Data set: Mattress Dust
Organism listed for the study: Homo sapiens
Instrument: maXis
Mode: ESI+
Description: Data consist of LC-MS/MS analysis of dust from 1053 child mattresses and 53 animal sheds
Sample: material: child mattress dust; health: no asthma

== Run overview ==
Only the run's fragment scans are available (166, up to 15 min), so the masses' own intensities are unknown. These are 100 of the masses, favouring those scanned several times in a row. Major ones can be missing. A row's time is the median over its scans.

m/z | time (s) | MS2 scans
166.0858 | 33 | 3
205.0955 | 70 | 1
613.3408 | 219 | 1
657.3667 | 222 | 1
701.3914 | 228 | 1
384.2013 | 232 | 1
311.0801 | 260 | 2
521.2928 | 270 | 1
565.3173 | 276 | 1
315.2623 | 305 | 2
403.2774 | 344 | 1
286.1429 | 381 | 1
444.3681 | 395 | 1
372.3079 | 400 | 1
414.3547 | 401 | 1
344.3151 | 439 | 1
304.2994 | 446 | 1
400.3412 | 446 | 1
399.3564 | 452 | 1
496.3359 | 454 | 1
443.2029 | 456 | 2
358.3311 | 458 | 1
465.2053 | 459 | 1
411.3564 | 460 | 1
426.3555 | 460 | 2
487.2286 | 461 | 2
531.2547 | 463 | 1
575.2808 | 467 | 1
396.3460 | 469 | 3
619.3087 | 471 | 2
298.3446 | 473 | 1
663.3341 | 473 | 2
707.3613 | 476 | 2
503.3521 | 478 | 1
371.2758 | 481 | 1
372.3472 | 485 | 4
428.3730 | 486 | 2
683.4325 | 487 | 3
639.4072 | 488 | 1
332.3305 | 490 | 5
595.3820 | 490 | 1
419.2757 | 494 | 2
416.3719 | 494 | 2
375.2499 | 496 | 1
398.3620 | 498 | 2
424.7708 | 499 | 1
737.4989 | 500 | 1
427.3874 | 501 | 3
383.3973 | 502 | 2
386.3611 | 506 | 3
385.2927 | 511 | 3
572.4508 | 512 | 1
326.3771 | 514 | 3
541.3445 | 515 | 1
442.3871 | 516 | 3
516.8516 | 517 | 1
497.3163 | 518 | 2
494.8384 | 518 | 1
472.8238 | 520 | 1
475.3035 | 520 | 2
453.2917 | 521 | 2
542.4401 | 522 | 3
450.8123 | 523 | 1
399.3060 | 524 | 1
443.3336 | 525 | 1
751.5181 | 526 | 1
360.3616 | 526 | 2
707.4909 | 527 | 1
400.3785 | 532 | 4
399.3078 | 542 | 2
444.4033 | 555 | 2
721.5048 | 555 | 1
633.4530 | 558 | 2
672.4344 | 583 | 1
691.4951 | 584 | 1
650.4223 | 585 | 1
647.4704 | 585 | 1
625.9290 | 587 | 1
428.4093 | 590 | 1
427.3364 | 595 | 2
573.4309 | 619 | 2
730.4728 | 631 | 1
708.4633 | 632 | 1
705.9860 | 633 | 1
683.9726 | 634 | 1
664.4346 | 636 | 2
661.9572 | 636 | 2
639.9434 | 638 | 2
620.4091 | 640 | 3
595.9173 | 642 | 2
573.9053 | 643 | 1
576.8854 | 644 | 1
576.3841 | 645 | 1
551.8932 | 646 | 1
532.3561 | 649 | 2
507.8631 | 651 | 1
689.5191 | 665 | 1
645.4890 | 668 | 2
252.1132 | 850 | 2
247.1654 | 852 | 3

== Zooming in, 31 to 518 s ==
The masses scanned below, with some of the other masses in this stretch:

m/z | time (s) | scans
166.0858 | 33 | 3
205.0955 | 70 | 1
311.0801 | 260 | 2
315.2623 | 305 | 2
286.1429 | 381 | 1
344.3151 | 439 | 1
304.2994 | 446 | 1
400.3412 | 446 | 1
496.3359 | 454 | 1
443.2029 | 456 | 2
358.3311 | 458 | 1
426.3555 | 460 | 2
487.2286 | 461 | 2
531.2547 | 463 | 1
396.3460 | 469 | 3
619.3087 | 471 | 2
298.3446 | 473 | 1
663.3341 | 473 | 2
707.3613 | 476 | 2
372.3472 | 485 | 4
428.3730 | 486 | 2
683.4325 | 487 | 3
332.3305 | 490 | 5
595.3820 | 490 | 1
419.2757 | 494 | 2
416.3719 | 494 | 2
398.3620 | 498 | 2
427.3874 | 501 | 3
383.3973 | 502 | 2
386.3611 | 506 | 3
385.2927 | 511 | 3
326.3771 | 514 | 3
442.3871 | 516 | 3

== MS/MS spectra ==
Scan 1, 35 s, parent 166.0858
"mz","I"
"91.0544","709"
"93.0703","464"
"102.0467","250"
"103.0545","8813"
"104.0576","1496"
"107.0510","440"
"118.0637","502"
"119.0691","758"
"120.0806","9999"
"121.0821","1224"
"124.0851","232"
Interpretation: Neutral formula C9H11NO2 ([M+H]+); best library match Phenylalanine, SMILES NC(Cc1ccccc1)C(=O)O. Compound class: Carboxylic acids and derivatives.
Peak formulas, by exact mass:
  m/z 120.0806 C8H10N+ phenylalanine immonium
  m/z 118.0637 C8H8N+ (CH4O2 lost)
  m/z 103.0545 C8H7+ (CH5NO2 lost)
  m/z 93.0703 C7H9+ (*Cc1ccccc1)
  m/z 91.0544 C7H7+ benzyl/tropylium

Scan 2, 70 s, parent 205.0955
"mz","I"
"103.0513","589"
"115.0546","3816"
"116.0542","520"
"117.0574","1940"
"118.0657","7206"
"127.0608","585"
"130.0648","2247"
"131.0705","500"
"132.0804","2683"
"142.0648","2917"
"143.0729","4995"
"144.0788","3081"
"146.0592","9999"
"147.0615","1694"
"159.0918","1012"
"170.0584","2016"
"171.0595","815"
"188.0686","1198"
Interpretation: Tryptophan, C11H12N2O2, [M+H]+, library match (level 2). SMILES NC(Cc1c[nH]c2ccccc12)C(=O)O. Class: Organoheterocyclic compounds > Indoles and derivatives.
Peak formulas, by exact mass:
  m/z 188.0686 C11H10NO2+ (NH3 lost)
  m/z 170.0584 C11H8NO+ (H2O + NH3 lost)
  m/z 159.0918 C10H11N2+ tryptophan immonium
  m/z 146.0592 C9H8NO+ (C2H5NO lost)
  m/z 144.0788 C10H10N+ (CH3NO2 lost)
  m/z 142.0648 C10H8N+ (CH5NO2 lost)
  m/z 132.0804 C9H10N+ (*Cc1c[nH]c2ccccc12)
  m/z 130.0648 C9H8N+ indolylmethyl (quinolinium)
  m/z 118.0657 C8H8N+ (*c1c[nH]c2ccccc12)
  m/z 115.0546 C9H7+ (C2H6N2O2 lost)

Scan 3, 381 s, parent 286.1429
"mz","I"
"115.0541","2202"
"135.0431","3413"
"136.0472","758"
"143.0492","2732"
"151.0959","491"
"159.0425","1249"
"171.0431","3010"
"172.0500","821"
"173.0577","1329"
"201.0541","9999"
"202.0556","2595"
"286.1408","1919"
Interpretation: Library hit: Piperine; C17H19NO3; [M+H]+; O=C(C=CC=Cc1ccc2c(c1)OCO2)N1CCCCC1. Class: Alkaloids and derivatives.
Peak formulas, by exact mass:
  m/z 286.1408 C17H20NO3+ precursor
  m/z 201.0541 C12H9O3+ (*C(=O)C=CC=Cc1ccc2c(c1)OCO2)
  m/z 173.0577 C11H9O2+ (*C=CC=Cc1ccc2c(c1)OCO2)
  m/z 171.0431 C11H7O2+
  m/z 159.0425 C10H7O2+
  m/z 143.0492 C10H7O+
  m/z 135.0431 C8H7O2+
  m/z 115.0541 C9H7+

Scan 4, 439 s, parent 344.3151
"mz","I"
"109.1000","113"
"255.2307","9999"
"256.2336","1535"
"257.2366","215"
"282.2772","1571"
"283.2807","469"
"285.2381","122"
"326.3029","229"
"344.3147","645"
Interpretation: Best ion formula, uncertain: C20H42NO3+. (p = 0.74).
Peak formulas, by exact mass:
  m/z 344.3147 C20H42NO3+ precursor
  m/z 282.2772 C18H36NO+ (C2H6O2 lost)
  m/z 255.2307 C16H31O2+ (C4H11NO lost)

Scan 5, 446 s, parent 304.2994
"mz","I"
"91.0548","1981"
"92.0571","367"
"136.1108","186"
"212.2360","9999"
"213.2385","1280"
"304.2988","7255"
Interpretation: Benzododecinium, CCCCCCCCCCCC[N+](C)(C)Cc1ccccc1 or a close isomer (C21H38N, [M]+). (p = 0.97). Likely class: Benzene and substituted derivatives.
Peak formulas, by exact mass:
  m/z 304.2988 C21H38N+ precursor
  m/z 212.2360 C14H30N+ (C7H8 lost)
  m/z 91.0548 C7H7+

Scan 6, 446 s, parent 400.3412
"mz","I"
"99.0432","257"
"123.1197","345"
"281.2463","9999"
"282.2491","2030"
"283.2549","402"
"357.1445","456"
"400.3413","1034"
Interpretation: C23H46NO4+; most likely C23H46NO4 as [M]+. No structure assigned. (p = 0.96).
Peak formulas, by exact mass:
  m/z 400.3413 C23H46NO4+ precursor
  m/z 281.2463 C18H33O2+
Ranked candidates for C23H46NO4 [M]+:
  CCCCCCC=CCCCCCCCC(=O)OCC[N+](C)(CCO)CCO (0.25)
  2-[(3S)-3-acetyloxyhexadecanoyl]oxyethyl-trimethylazanium, CCCCCCCCCCCCCC(CC(=O)OCC[N+](C)(C)C)OC(C)=O (0.09)
  none of these (0.66)

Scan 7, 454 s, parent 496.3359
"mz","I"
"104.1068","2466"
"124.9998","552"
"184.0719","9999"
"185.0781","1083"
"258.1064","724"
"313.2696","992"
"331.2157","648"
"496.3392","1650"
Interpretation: C24H51NO7P, seen as [M]+: LPC 16:0. Belongs to lysophosphatidylcholine.
Peak formulas, by exact mass:
  m/z 496.3392 C24H51NO7P+ precursor
  m/z 184.0719 C5H15NO4P+
  m/z 124.9998 C2H6O4P+
  m/z 104.1068 C5H14NO+

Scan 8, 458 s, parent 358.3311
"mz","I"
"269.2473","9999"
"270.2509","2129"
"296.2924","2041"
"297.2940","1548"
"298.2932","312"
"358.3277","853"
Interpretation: Composition C21H44NO3+; not identified further. (p = 0.99). Likely class: Fatty Acyls.
Peak formulas, by exact mass:
  m/z 358.3277 C21H44NO3+ precursor
  m/z 296.2924 C19H38NO+ (C2H6O2 lost)
  m/z 269.2473 C17H33O2+ (C4H11NO lost)

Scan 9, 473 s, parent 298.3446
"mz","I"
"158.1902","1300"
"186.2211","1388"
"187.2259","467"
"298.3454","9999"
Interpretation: Composition C20H44N+; not identified further. (p = 1.00). Likely class: Organonitrogen compounds.
Peak formulas, by exact mass:
  m/z 298.3454 C20H44N+ precursor
  m/z 186.2211 C12H28N+
  m/z 158.1902 C10H24N+

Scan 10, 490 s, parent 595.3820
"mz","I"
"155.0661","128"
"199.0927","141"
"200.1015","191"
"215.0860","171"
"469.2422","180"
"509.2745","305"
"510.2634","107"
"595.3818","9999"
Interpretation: Composition C33H55O9+; not identified further. (p = 0.91).
Peak formulas, by exact mass:
  m/z 595.3818 C33H55O9+ precursor
  m/z 509.2745 C27H41O9+ (C6H14 lost)
  m/z 469.2422 C24H37O9+
  m/z 215.0860 C17H11+
Ranked candidates for C33H54O9 [M+H]+:
  CC(C)CCC(O)C(C)C1C(OC2OC(CO)C(O)C(O)C2O)CC2C3CC=C4CC(O)CCC4(C)C3CC(=O)C21C (0.10)
  none of these (0.90)

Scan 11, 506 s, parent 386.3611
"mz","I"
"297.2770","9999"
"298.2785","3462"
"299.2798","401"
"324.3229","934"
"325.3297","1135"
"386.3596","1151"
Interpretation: Composition C23H48NO3+; not identified further. (p = 0.91). Likely class: Fatty Acyls.
Peak formulas, by exact mass:
  m/z 386.3596 C23H48NO3+ precursor
  m/z 324.3229 C21H42NO+ (C2H6O2 lost)
  m/z 297.2770 C19H37O2+ (C4H11NO lost)

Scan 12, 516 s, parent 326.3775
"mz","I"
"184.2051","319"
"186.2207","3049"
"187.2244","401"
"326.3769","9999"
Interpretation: Didecyl-dimethylammonium, CCCCCCCCCC[N+](C)(C)CCCCCCCCCC or a close isomer (C22H48N, [M]+). (p = 0.96). Likely class: Organonitrogen compounds.
Peak formulas, by exact mass:
  m/z 326.3769 C22H48N+ precursor
  m/z 186.2207 C12H28N+
  m/z 184.2051 C12H26N+

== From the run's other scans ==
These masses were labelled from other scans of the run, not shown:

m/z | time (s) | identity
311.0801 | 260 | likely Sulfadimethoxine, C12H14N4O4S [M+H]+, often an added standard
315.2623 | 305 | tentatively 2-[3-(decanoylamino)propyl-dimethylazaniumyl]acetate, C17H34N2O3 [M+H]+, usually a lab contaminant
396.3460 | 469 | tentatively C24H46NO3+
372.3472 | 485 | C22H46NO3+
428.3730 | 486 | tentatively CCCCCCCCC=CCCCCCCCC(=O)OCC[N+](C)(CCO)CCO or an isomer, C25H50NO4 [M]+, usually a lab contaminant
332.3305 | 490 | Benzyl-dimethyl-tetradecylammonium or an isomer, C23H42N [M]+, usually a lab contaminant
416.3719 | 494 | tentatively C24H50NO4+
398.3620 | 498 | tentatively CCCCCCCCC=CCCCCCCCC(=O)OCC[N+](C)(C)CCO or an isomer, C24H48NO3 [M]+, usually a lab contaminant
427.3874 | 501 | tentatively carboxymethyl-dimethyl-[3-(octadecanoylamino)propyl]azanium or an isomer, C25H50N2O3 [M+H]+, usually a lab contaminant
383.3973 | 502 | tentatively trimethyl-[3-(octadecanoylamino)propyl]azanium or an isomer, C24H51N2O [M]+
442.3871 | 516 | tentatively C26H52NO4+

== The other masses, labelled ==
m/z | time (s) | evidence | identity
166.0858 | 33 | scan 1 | putatively Phenylalanine, C9H11NO2 [M+H]+
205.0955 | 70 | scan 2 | putatively Tryptophan, C11H12N2O2 [M+H]+
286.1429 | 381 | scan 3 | putatively Piperine, C17H19NO3 [M+H]+
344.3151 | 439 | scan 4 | tentatively C20H42NO3+
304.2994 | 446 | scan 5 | Benzododecinium or an isomer, C21H38N [M]+, usually a lab contaminant
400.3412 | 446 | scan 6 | probably C23H46NO4 [M]+
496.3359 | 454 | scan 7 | putatively LPC 16:0, C24H51NO7P [M]+
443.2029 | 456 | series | probably an ethoxylated polymer, in a series 44.026 Da apart in neutral mass
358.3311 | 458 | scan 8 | C21H44NO3+
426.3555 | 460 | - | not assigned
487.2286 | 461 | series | probably an ethoxylated polymer, in a series 44.026 Da apart in neutral mass
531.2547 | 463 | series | probably an ethoxylated polymer, in a series 44.026 Da apart in neutral mass
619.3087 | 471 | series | probably an ethoxylated polymer, in a series 44.026 Da apart in neutral mass
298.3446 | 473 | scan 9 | C20H44N+
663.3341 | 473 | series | probably an ethoxylated polymer, in a series 44.026 Da apart in neutral mass
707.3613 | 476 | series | probably an ethoxylated polymer, in a series 44.026 Da apart in neutral mass
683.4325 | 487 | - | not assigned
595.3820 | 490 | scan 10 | C33H55O9+
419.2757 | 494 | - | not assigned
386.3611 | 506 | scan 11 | C23H48NO3+
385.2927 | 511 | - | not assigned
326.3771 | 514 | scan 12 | Didecyl-dimethylammonium or an isomer, C22H48N [M]+, usually a lab contaminant